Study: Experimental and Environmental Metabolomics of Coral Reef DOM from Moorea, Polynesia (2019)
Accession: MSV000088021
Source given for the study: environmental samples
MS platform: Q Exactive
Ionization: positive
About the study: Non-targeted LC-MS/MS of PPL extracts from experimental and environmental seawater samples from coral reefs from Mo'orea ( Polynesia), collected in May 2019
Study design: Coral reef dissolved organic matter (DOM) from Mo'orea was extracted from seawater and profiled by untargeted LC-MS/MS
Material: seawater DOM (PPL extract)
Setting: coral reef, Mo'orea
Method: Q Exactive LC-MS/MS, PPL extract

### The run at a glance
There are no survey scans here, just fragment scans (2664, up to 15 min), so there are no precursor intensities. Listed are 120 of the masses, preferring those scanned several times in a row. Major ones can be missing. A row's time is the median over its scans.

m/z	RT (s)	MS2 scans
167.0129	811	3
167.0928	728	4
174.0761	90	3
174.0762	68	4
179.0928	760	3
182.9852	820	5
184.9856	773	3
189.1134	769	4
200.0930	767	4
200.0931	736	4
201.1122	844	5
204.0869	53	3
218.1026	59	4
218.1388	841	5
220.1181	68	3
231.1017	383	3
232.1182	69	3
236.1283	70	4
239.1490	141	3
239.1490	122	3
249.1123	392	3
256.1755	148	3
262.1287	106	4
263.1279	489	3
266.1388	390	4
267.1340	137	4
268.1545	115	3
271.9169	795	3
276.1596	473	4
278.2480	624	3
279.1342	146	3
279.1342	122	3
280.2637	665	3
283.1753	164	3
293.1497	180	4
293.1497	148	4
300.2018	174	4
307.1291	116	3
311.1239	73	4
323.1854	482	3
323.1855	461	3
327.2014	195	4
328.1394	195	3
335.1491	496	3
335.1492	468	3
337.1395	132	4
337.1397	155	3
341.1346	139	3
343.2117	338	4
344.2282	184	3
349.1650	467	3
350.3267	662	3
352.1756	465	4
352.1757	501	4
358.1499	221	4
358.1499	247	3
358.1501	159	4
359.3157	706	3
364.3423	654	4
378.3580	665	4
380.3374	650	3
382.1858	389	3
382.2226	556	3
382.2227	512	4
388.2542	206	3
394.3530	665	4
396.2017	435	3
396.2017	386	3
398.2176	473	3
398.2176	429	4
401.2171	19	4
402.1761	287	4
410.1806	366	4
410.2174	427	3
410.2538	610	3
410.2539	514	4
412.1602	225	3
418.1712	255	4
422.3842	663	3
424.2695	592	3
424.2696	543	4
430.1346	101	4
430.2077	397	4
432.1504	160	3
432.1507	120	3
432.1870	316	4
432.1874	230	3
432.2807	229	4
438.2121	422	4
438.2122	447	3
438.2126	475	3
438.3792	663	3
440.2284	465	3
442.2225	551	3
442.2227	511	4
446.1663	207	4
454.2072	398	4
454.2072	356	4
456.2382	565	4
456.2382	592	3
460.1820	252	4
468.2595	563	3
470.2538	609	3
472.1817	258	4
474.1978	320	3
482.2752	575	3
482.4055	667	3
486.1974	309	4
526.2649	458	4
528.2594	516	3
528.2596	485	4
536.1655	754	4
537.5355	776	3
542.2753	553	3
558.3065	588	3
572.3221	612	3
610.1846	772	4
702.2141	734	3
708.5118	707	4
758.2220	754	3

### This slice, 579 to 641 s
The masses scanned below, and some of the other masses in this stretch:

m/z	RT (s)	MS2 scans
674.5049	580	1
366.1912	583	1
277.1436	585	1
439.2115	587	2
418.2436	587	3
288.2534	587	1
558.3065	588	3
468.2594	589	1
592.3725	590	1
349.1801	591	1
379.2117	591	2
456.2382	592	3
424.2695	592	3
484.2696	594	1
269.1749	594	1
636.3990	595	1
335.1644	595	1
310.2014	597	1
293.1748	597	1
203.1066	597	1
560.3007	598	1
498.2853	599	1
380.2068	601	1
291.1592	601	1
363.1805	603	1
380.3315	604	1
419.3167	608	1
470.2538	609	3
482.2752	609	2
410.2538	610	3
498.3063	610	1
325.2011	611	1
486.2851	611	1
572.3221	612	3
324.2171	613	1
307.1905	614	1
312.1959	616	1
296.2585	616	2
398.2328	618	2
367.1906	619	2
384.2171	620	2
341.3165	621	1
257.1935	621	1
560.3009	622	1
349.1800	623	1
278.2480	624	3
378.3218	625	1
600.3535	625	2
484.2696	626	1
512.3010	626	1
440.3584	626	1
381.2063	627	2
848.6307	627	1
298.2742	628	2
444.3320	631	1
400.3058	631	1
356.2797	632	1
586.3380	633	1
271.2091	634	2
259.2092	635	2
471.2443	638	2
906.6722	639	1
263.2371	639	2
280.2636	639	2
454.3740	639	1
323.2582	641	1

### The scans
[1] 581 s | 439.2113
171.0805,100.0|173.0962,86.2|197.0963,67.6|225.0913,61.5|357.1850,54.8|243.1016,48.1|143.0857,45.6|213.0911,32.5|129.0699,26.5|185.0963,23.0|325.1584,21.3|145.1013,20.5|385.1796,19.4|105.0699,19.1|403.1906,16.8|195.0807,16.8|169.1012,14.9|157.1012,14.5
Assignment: Ion C26H31O6+, likely [M+H]+ of C26H30O6; structure open. Estimated probability 0.85.
Assigned peaks: 403.1906 C26H27O4+ (2 H2O lost) | 385.1796 C26H25O3+ (3 H2O lost) | 357.1850 C25H25O2+ | 325.1584 C24H21O+ | 243.1016 C15H15O3+ (C11H16O3 lost) | 225.0913 C15H13O2+ | 213.0911 C14H13O2+ | 197.0963 C14H13O+ | 195.0807 C14H11O+ | 185.0963 C13H13O+ | 173.0962 C12H13O+ | 171.0805 C12H11O+ | 169.1012 C13H13+ | 157.1012 C12H13+ | 145.1013 C11H13+ | 143.0857 C11H11+ | 129.0699 C10H9+ | 105.0699 C8H9+

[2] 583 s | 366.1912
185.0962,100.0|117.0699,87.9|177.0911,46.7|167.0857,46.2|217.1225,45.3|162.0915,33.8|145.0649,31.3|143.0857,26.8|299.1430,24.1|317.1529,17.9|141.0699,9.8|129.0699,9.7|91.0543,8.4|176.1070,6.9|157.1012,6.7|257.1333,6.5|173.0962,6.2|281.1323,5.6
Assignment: Best ion formula, uncertain: C19H28NO6+. Estimated probability 0.84.
Assigned peaks: 217.1225 C14H17O2+ (C5H11NO4 lost) | 185.0962 C13H13O+ (C6H15NO5 lost) | 177.0911 C11H13O2+ (C8H15NO4 lost) | 176.1070 C11H14NO+ (C8H14O5 lost) | 173.0962 C12H13O+ (C7H15NO5 lost) | 167.0857 C13H11+ | 162.0915 C10H12NO+ | 157.1012 C12H13+ | 145.0649 C10H9O+ | 143.0857 C11H11+ | 141.0699 C11H9+ | 129.0699 C10H9+ | 117.0699 C9H9+ | 91.0543 C7H7+

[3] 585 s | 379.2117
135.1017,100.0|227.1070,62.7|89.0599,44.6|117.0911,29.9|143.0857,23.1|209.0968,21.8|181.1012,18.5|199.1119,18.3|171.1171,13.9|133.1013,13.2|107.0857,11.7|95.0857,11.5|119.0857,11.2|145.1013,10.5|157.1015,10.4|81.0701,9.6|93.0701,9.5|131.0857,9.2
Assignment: Ion C21H31O6+, likely [M+H]+ of C21H30O6; structure open. Estimated probability 0.71.
Assigned peaks: 199.1119 C14H15O+ (C7H16O5 lost) | 181.1012 C14H13+ | 171.1171 C13H15+ | 157.1015 C12H13+ | 145.1013 C11H13+ | 143.0857 C11H11+ | 135.1017 C6H15O3+ | 133.1013 C10H13+ | 131.0857 C10H11+ | 119.0857 C9H11+ | 117.0911 C6H13O2+ | 107.0857 C8H11+ | 95.0857 C7H11+ | 93.0701 C7H9+ | 81.0701 C6H9+

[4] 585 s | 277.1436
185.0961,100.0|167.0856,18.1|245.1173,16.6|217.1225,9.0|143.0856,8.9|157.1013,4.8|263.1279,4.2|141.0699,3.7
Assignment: Ion C16H21O4+, likely [M+H]+ of C16H20O4; structure open. Estimated probability 0.86.
Assigned peaks: 263.1279 C15H19O4+ (CH2 lost) | 245.1173 C15H17O3+ (CH4O lost) | 217.1225 C14H17O2+ (C2H4O2 lost) | 185.0961 C13H13O+ (C3H8O3 lost) | 167.0856 C13H11+ | 157.1013 C12H13+ (C4H8O4 lost) | 143.0856 C11H11+ (C5H10O4 lost)

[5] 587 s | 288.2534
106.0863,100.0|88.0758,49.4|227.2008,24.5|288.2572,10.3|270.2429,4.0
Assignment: Lauryl diethanolamide, CCCCCCCCCCCC(=O)N(CCO)CCO or a close isomer (C16H33NO3, [M+H]+). Estimated probability 0.99.
Structure candidates for C16H33NO3 [M+H]+, most likely first: Lauryl diethanolamide, CCCCCCCCCCCC(=O)N(CCO)CCO (0.10) | none of these (0.90)
Assigned peaks: 270.2429 C16H32NO2+ (H2O lost) | 227.2008 C14H27O2+ (C2H7NO lost) | 106.0863 C4H12NO2+ (C12H22O lost) | 88.0758 C4H10NO+

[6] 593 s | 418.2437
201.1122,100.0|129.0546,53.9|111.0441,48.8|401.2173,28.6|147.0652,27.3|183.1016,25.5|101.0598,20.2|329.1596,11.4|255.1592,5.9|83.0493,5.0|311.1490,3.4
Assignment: Level 3: C20H32O8 | [M+NH4]+ | (AA-BD)2 cylic or isomer | C1CCOC(=O)CCCCC(=O)OCCCCOC(=O)CCCCC(=O)OC1.
Assigned peaks: 401.2173 C20H33O8+ (NH3 lost) | 255.1592 C14H23O4+ (C6H13NO4 lost) | 201.1122 C10H17O4+ | 183.1016 C10H15O3+ | 147.0652 C6H11O4+ | 129.0546 C6H9O3+ | 111.0441 C6H7O2+ | 101.0598 C5H9O2+ | 83.0493 C5H7O+

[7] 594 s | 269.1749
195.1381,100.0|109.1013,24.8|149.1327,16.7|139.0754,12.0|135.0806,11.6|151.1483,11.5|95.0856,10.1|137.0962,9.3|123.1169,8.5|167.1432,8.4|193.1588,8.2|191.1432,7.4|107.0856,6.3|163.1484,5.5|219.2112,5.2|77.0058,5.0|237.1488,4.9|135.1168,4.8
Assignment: Ion C15H25O4+, likely [M+H]+ of C15H24O4; structure open. Estimated probability 0.91.
Assigned peaks: 237.1488 C14H21O3+ (CH4O lost) | 195.1381 C12H19O2+ (C3H6O2 lost) | 193.1588 C13H21O+ (C2H4O3 lost) | 191.1432 C13H19O+ (C2H6O3 lost) | 167.1432 C11H19O+ (C4H6O3 lost) | 163.1484 C12H19+ (C3H6O4 lost) | 151.1483 C11H19+ (C4H6O4 lost) | 149.1327 C11H17+ (C4H8O4 lost) | 139.0754 C8H11O2+ (C7H14O2 lost) | 137.0962 C9H13O+ (C6H12O3 lost) | 135.1168 C10H15+ (C5H10O4 lost) | 135.0806 C9H11O+ (C6H14O3 lost) | 123.1169 C9H15+ (C6H10O4 lost) | 109.1013 C8H13+ (C7H12O4 lost) | 107.0856 C8H11+ (C7H14O4 lost) | 95.0856 C7H11+ (C8H14O4 lost)

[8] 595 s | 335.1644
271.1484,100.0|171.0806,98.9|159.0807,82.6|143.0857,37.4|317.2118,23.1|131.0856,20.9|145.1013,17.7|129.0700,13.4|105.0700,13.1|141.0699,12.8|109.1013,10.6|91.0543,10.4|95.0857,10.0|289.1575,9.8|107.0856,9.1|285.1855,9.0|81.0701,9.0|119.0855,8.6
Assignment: The ion is C22H23O3+. Estimated probability 0.93.
Assigned peaks: 271.1484 C21H19+ (CH2O2 + H2O lost) | 171.0806 C12H11O+ (C10H12O2 lost) | 159.0807 C11H11O+ (C11H12O2 lost) | 145.1013 C11H13+ (C11H10O3 lost) | 143.0857 C11H11+ (C11H12O3 lost) | 141.0699 C11H9+ (C11H14O3 lost) | 131.0856 C10H11+ | 129.0700 C10H9+ | 119.0855 C9H11+ | 109.1013 C8H13+ | 107.0856 C8H11+ | 105.0700 C8H9+ | 95.0857 C7H11+ | 91.0543 C7H7+ | 81.0701 C6H9+

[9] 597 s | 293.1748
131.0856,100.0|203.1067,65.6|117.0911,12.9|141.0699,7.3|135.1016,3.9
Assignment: Ion C17H25O4+, likely [M+H]+ of C17H24O4; structure open. Estimated probability 0.95.
Assigned peaks: 203.1067 C13H15O2+ (C4H10O2 lost) | 141.0699 C11H9+ | 131.0856 C10H11+ (C7H14O4 lost) | 117.0911 C6H13O2+ (C11H12O2 lost)

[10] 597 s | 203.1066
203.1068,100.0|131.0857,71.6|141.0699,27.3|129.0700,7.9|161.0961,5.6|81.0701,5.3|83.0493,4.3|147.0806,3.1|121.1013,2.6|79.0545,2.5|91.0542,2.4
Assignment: The ion is C13H15O2+. Estimated probability 0.99.
Assigned peaks: 203.1068 precursor | 161.0961 C11H13O+ (C2H2O lost) | 147.0806 C10H11O+ (C3H4O lost) | 141.0699 C11H9+ (C2H6O2 lost) | 131.0857 C10H11+ (C3H4O2 lost) | 129.0700 C10H9+ (C3H6O2 lost) | 83.0493 C5H7O+ (C8H8O lost) | 81.0701 C6H9+ (C7H6O2 lost)

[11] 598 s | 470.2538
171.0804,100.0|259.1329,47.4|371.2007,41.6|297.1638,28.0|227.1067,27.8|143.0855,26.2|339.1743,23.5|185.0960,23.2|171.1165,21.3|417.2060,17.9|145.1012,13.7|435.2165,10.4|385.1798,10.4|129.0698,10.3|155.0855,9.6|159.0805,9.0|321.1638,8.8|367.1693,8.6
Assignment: Ion C27H36NO6+, likely [M+NH4]+ of C27H32O6; structure open. Estimated probability 0.99.
Assigned peaks: 435.2165 C27H31O5+ (H2O + NH3 lost) | 417.2060 C27H29O4+ (2 H2O + NH3 lost) | 385.1798 C26H25O3+ | 371.2007 C26H27O2+ | 367.1693 C26H23O2+ | 339.1743 C25H23O+ | 321.1638 C25H21+ | 259.1329 C16H19O3+ | 227.1067 C15H15O2+ | 185.0960 C13H13O+ | 171.1165 C13H15+ | 171.0804 C12H11O+ | 159.0805 C11H11O+ | 155.0855 C12H11+ | 145.1012 C11H13+ | 143.0855 C11H11+ | 129.0698 C10H9+

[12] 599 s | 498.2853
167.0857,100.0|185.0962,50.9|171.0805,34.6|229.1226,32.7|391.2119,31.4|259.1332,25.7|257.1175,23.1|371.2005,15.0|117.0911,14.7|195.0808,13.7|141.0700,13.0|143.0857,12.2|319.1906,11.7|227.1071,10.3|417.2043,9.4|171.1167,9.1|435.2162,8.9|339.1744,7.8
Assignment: Ion C29H40NO6+, likely [M+NH4]+ of C29H36O6; structure open. Estimated probability 0.95.
Assigned peaks: 435.2162 C27H31O5+ | 391.2119 C22H31O6+ (C7H9N lost) | 371.2005 C26H27O2+ | 319.1906 C19H27O4+ (C10H13NO2 lost) | 259.1332 C16H19O3+ | 257.1175 C16H17O3+ | 229.1226 C15H17O2+ | 227.1071 C15H15O2+ | 195.0808 C14H11O+ | 185.0962 C13H13O+ | 171.1167 C13H15+ | 171.0805 C12H11O+ | 167.0857 C13H11+ | 143.0857 C11H11+ | 141.0700 C11H9+ | 117.0911 C6H13O2+

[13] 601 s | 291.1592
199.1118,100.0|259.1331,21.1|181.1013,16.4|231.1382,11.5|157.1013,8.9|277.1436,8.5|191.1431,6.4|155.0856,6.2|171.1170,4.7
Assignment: Ion C17H23O4+, likely [M+H]+ of C17H22O4; structure open. Estimated probability 0.79.
Assigned peaks: 277.1436 C16H21O4+ (CH2 lost) | 259.1331 C16H19O3+ (CH4O lost) | 231.1382 C15H19O2+ (C2H4O2 lost) | 199.1118 C14H15O+ (C3H8O3 lost) | 191.1431 C13H19O+ (C4H4O3 lost) | 181.1013 C14H13+ | 171.1170 C13H15+ (C4H8O4 lost) | 157.1013 C12H13+ (C5H10O4 lost) | 155.0856 C12H11+ (C5H12O4 lost)

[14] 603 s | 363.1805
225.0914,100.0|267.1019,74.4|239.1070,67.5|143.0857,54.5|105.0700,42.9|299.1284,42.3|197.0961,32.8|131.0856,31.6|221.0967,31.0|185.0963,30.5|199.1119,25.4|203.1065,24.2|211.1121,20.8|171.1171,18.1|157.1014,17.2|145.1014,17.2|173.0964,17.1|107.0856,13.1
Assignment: Best ion formula, uncertain: C20H27O6+. Estimated probability 0.59.
Assigned peaks: 299.1284 C18H19O4+ | 267.1019 C17H15O3+ | 211.1121 C15H15O+ (C5H12O5 lost) | 203.1065 C13H15O2+ (C7H12O4 lost) | 199.1119 C14H15O+ (C6H12O5 lost) | 197.0961 C14H13O+ (C6H14O5 lost) | 185.0963 C13H13O+ (C7H14O5 lost) | 173.0964 C12H13O+ (C8H14O5 lost) | 171.1171 C13H15+ (C7H12O6 lost) | 157.1014 C12H13+ | 145.1014 C11H13+ | 143.0857 C11H11+ | 131.0856 C10H11+ | 107.0856 C8H11+ | 105.0700 C8H9+

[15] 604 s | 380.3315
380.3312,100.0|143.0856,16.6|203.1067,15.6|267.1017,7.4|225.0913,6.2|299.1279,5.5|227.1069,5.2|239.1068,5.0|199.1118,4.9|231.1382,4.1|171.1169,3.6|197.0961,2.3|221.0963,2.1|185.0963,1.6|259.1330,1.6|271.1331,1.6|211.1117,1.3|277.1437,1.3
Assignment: By mass alone: 171.1169 C13H15+, 143.0856 C11H11+. No confident formula. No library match.

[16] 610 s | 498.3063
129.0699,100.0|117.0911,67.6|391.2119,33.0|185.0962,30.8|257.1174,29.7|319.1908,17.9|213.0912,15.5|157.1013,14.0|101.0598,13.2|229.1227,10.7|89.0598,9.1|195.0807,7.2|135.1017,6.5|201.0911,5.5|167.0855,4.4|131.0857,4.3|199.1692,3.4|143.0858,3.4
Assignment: Ion C26H44NO8+, likely [M+NH4]+ of C26H40O8; structure open. Estimated probability 0.98.
Assigned peaks: 319.1908 C19H27O4+ (C7H17NO4 lost) | 257.1174 C16H17O3+ | 229.1227 C15H17O2+ | 213.0912 C14H13O2+ | 201.0911 C13H13O2+ | 195.0807 C14H11O+ | 185.0962 C13H13O+ | 167.0855 C13H11+ | 157.1013 C12H13+ | 135.1017 C6H15O3+ | 131.0857 C10H11+ | 129.0699 C10H9+ | 117.0911 C6H13O2+ | 101.0598 C5H9O2+ | 89.0598 C4H9O2+

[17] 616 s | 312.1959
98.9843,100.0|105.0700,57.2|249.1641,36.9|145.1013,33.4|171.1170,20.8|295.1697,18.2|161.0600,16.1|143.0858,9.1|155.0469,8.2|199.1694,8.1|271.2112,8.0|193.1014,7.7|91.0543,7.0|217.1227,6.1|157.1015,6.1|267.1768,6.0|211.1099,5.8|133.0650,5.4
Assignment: Ion C20H26NO2+, likely [M+NH4]+ of C20H22O2; structure open. Estimated probability 0.93.
Assigned peaks: 295.1697 C20H23O2+ (NH3 lost) | 249.1641 C19H21+ (CH5NO2 lost) | 217.1227 C14H17O2+ (C6H9N lost) | 193.1014 C15H13+ (C5H13NO2 lost) | 171.1170 C13H15+ (C7H11NO2 lost) | 161.0600 C10H9O2+ (C10H17N lost) | 157.1015 C12H13+ (C8H13NO2 lost) | 145.1013 C11H13+ (C9H13NO2 lost) | 143.0858 C11H11+ (C9H15NO2 lost) | 133.0650 C9H9O+ (C11H17NO lost) | 105.0700 C8H9+ | 91.0543 C7H7+

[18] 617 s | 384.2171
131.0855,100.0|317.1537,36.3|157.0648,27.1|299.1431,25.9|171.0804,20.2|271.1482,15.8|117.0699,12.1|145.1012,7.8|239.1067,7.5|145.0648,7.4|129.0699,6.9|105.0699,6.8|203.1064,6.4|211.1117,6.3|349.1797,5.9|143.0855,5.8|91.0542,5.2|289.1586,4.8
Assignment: The ion is C23H30NO4+. Estimated probability 1.00.
Assigned peaks: 349.1797 C23H25O3+ (H2O + NH3 lost) | 317.1537 C22H21O2+ | 299.1431 C22H19O+ | 289.1586 C21H21O+ | 271.1482 C21H19+ | 239.1067 C16H15O2+ (C7H15NO2 lost) | 211.1117 C15H15O+ (C8H15NO3 lost) | 203.1064 C13H15O2+ (C10H15NO2 lost) | 171.0804 C12H11O+ | 157.0648 C11H9O+ | 145.1012 C11H13+ | 145.0648 C10H9O+ | 143.0855 C11H11+ | 131.0855 C10H11+ | 129.0699 C10H9+ | 117.0699 C9H9+ | 105.0699 C8H9+ | 91.0542 C7H7+

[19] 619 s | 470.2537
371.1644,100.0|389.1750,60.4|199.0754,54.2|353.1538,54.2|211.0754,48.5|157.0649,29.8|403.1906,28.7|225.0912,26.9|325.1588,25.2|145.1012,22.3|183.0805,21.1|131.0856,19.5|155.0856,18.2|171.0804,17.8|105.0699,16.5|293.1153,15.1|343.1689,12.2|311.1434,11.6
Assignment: Ion C27H36NO6+, likely [M+NH4]+ of C27H32O6; structure open. Estimated probability 0.91.
Assigned peaks: 403.1906 C26H27O4+ | 389.1750 C25H25O4+ | 371.1644 C25H23O3+ | 353.1538 C25H21O2+ | 343.1689 C24H23O2+ | 325.1588 C24H21O+ | 225.0912 C15H13O2+ | 211.0754 C14H11O2+ | 199.0754 C13H11O2+ | 183.0805 C13H11O+ | 171.0804 C12H11O+ | 157.0649 C11H9O+ | 155.0856 C12H11+ | 145.1012 C11H13+ | 131.0856 C10H11+ | 105.0699 C8H9+

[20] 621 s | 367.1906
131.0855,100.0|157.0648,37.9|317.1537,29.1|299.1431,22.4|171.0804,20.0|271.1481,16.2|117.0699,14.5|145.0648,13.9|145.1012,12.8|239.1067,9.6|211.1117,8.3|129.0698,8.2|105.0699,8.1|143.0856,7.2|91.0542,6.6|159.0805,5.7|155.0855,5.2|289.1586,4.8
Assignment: The ion is C23H27O4+. Estimated probability 1.00.
Assigned peaks: 317.1537 C22H21O2+ | 299.1431 C22H19O+ | 289.1586 C21H21O+ (C2H6O3 lost) | 271.1481 C21H19+ | 239.1067 C16H15O2+ (C7H12O2 lost) | 211.1117 C15H15O+ (C8H12O3 lost) | 171.0804 C12H11O+ (C11H16O3 lost) | 159.0805 C11H11O+ | 157.0648 C11H9O+ | 155.0855 C12H11+ | 145.1012 C11H13+ | 145.0648 C10H9O+ | 143.0856 C11H11+ | 131.0855 C10H11+ | 129.0698 C10H9+ | 117.0699 C9H9+ | 105.0699 C8H9+ | 91.0542 C7H7+

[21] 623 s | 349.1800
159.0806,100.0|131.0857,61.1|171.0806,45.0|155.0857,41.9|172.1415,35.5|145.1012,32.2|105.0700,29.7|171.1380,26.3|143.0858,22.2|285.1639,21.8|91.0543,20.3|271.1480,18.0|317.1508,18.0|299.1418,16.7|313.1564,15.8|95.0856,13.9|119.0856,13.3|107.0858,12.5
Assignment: The ion is C23H25O3+. Estimated probability 1.00.
Assigned peaks: 285.1639 C22H21+ (CH2O2 + H2O lost) | 271.1480 C21H19+ (C2H6O3 lost) | 171.0806 C12H11O+ (C11H14O2 lost) | 159.0806 C11H11O+ (C12H14O2 lost) | 155.0857 C12H11+ (C11H14O3 lost) | 145.1012 C11H13+ | 143.0858 C11H11+ | 131.0857 C10H11+ | 119.0856 C9H11+ | 107.0858 C8H11+ | 105.0700 C8H9+ | 95.0856 C7H11+ | 91.0543 C7H7+

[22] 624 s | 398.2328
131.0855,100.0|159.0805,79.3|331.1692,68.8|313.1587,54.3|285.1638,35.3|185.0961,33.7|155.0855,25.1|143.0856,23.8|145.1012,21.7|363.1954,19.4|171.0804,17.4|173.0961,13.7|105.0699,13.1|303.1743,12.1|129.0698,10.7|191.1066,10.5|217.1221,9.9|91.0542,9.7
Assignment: The ion is C24H32NO4+. Estimated probability 1.00.
Assigned peaks: 363.1954 C24H27O3+ (H2O + NH3 lost) | 331.1692 C23H23O2+ | 313.1587 C23H21O+ | 303.1743 C22H23O+ | 285.1638 C22H21+ | 217.1221 C14H17O2+ (C10H15NO2 lost) | 191.1066 C12H15O2+ | 185.0961 C13H13O+ | 173.0961 C12H13O+ | 171.0804 C12H11O+ | 159.0805 C11H11O+ | 155.0855 C12H11+ | 145.1012 C11H13+ | 143.0856 C11H11+ | 131.0855 C10H11+ | 129.0698 C10H9+ | 105.0699 C8H9+ | 91.0542 C7H7+

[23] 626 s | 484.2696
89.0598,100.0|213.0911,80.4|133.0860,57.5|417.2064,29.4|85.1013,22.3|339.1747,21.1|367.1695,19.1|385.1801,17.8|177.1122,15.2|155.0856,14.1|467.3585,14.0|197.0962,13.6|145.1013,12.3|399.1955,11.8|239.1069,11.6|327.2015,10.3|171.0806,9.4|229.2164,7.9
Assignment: Ion C28H38NO6+, likely [M+NH4]+ of C28H34O6; structure open. Estimated probability 0.98.
Assigned peaks: 417.2064 C27H29O4+ | 399.1955 C27H27O3+ | 385.1801 C26H25O3+ | 367.1695 C26H23O2+ | 339.1747 C25H23O+ | 239.1069 C16H15O2+ | 229.2164 C14H29O2+ | 213.0911 C14H13O2+ | 197.0962 C14H13O+ | 171.0806 C12H11O+ | 155.0856 C12H11+ | 145.1013 C11H13+ | 85.1013 C6H13+

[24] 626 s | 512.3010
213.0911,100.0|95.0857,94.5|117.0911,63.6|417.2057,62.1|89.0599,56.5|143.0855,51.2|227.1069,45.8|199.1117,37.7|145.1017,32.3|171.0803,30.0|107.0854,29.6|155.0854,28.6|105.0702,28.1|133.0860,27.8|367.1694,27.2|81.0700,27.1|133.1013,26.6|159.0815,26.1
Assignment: Best ion formula, uncertain: C30H42NO6+. Estimated probability 0.54.
Assigned peaks: 417.2057 C27H29O4+ | 227.1069 C15H15O2+ | 213.0911 C14H13O2+ | 199.1117 C14H15O+ | 171.0803 C12H11O+ | 159.0815 C11H11O+ | 155.0854 C12H11+ | 145.1017 C11H13+ | 143.0855 C11H11+ | 133.1013 C10H13+ | 117.0911 C6H13O2+ | 107.0854 C8H11+ | 105.0702 C8H9+ | 95.0857 C7H11+ | 81.0700 C6H9+

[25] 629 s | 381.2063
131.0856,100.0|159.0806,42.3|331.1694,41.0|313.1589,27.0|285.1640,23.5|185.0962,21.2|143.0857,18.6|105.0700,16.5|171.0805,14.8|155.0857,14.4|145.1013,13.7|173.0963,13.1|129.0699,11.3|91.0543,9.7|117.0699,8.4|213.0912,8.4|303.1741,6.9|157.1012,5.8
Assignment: The ion is C24H29O4+. Estimated probability 1.00.
Assigned peaks: 331.1694 C23H23O2+ | 313.1589 C23H21O+ | 303.1741 C22H23O+ (C2H6O3 lost) | 285.1640 C22H21+ | 213.0912 C14H13O2+ (C10H16O2 lost) | 185.0962 C13H13O+ (C11H16O3 lost) | 173.0963 C12H13O+ | 171.0805 C12H11O+ | 159.0806 C11H11O+ | 157.1012 C12H13+ | 155.0857 C12H11+ | 145.1013 C11H13+ | 143.0857 C11H11+ | 131.0856 C10H11+ | 129.0699 C10H9+ | 117.0699 C9H9+ | 105.0700 C8H9+ | 91.0543 C7H7+

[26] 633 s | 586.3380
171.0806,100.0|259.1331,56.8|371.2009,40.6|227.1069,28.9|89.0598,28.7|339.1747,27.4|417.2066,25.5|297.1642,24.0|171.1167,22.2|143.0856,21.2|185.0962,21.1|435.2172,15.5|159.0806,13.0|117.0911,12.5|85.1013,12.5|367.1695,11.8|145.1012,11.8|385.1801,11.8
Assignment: By mass alone: 171.1167 C13H15+, 145.1012 C11H13+, 143.0856 C11H11+, 117.0911 C6H13O2+, 89.0598 C4H9O2+, 85.1013 C6H13+. No confident formula. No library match.

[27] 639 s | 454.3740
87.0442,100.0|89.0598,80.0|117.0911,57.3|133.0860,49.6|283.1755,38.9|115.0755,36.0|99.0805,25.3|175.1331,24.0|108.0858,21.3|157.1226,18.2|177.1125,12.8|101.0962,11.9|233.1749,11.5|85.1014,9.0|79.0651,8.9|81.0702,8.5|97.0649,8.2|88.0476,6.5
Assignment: Ion C23H52NO7+, likely [M+NH4]+ of C23H48O7; structure open. Estimated probability 0.99.
Assigned peaks: 283.1755 C12H27O7+ (C11H25N lost) | 233.1749 C12H25O4+ | 177.1125 C8H17O4+ | 175.1331 C9H19O3+ | 157.1226 C9H17O2+ | 133.0860 C6H13O3+ | 117.0911 C6H13O2+ | 115.0755 C6H11O2+ | 101.0962 C6H13O+ | 99.0805 C6H11O+ | 97.0649 C6H9O+ | 89.0598 C4H9O2+ | 87.0442 C4H7O2+ | 85.1014 C6H13+ | 81.0702 C6H9+

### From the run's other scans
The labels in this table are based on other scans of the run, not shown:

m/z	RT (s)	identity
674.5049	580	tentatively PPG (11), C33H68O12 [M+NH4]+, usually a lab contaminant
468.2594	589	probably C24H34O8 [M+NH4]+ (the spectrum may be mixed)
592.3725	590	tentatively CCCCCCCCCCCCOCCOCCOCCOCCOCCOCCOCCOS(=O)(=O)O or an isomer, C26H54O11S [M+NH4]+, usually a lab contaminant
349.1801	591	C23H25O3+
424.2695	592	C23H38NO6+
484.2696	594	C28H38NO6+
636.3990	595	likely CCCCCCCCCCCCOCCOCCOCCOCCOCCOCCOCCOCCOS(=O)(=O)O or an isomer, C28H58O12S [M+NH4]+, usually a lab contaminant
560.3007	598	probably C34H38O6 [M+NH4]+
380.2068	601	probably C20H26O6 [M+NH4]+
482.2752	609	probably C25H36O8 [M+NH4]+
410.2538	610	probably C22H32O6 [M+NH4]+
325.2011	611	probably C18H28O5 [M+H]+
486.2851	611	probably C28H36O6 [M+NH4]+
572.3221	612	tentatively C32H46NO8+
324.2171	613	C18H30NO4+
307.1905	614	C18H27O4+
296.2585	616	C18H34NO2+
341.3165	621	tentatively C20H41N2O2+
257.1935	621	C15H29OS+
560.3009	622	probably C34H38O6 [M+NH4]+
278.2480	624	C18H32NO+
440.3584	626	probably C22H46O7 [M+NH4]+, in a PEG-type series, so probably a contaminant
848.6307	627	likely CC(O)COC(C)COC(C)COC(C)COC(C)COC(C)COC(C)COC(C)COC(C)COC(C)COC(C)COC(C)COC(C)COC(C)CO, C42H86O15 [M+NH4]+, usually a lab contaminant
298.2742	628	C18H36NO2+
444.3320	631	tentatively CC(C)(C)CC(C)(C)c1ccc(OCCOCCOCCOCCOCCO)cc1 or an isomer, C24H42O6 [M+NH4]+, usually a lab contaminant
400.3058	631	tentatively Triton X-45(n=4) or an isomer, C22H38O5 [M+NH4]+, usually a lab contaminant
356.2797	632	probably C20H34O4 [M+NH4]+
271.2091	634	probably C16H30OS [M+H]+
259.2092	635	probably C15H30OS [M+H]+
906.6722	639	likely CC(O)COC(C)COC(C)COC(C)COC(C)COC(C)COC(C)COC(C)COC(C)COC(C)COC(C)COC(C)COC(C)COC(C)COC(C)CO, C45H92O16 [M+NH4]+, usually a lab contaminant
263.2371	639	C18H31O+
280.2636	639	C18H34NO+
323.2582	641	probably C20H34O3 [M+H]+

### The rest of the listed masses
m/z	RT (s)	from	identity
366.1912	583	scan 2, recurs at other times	tentatively C19H28NO6+ (perhaps background, or a peak's tail)
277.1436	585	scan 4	probably C16H20O4 [M+H]+
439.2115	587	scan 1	probably C26H30O6 [M+H]+
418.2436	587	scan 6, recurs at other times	tentatively (AA-BD)2 cylic or an isomer, C20H32O8 [M+NH4]+, usually a lab contaminant (perhaps background, or a peak's tail)
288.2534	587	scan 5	Lauryl diethanolamide or an isomer, C16H33NO3 [M+H]+, usually a lab contaminant
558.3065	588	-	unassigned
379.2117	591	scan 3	probably C21H30O6 [M+H]+
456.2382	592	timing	probably [M+NH4]+ of the molecule that gives 439.2115 (C26H30O6)
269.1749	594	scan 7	probably C15H24O4 [M+H]+
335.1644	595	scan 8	C22H23O3+
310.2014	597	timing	probably [M+NH4]+ of the molecule that gives 293.1748 (C17H24O4)
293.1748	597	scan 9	probably C17H24O4 [M+H]+
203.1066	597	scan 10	C13H15O2+
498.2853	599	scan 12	probably C29H36O6 [M+NH4]+
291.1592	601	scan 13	probably C17H22O4 [M+H]+
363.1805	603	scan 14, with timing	probably [M+H]+ of the molecule that gives 380.2068 (C20H26O6)
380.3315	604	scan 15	unassigned
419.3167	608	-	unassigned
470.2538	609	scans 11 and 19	probably C27H32O6 [M+NH4]+
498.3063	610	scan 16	probably C26H40O8 [M+NH4]+
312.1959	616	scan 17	probably C20H22O2 [M+NH4]+
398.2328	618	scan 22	C24H32NO4+
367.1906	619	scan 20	C23H27O4+
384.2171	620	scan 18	C23H30NO4+
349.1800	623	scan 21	C23H25O3+
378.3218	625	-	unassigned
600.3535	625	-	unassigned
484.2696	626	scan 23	probably C28H34O6 [M+NH4]+
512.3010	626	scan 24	tentatively C30H42NO6+
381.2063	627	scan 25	C24H29O4+
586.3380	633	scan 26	unassigned
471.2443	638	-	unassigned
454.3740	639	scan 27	probably C23H48O7 [M+NH4]+

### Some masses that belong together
- At 587 s, 2 masses probably come from one molecule, C26H30O6: 439.2115 [M+H]+ and 456.2382 [M+NH4]+.
- At 597 s, 2 masses probably come from one molecule, C17H24O4: 293.1748 [M+H]+ and 310.2014 [M+NH4]+.
- At 601 s, 2 masses probably come from one molecule, C20H26O6: 380.2068 [M+NH4]+ and 363.1805 [M+H]+.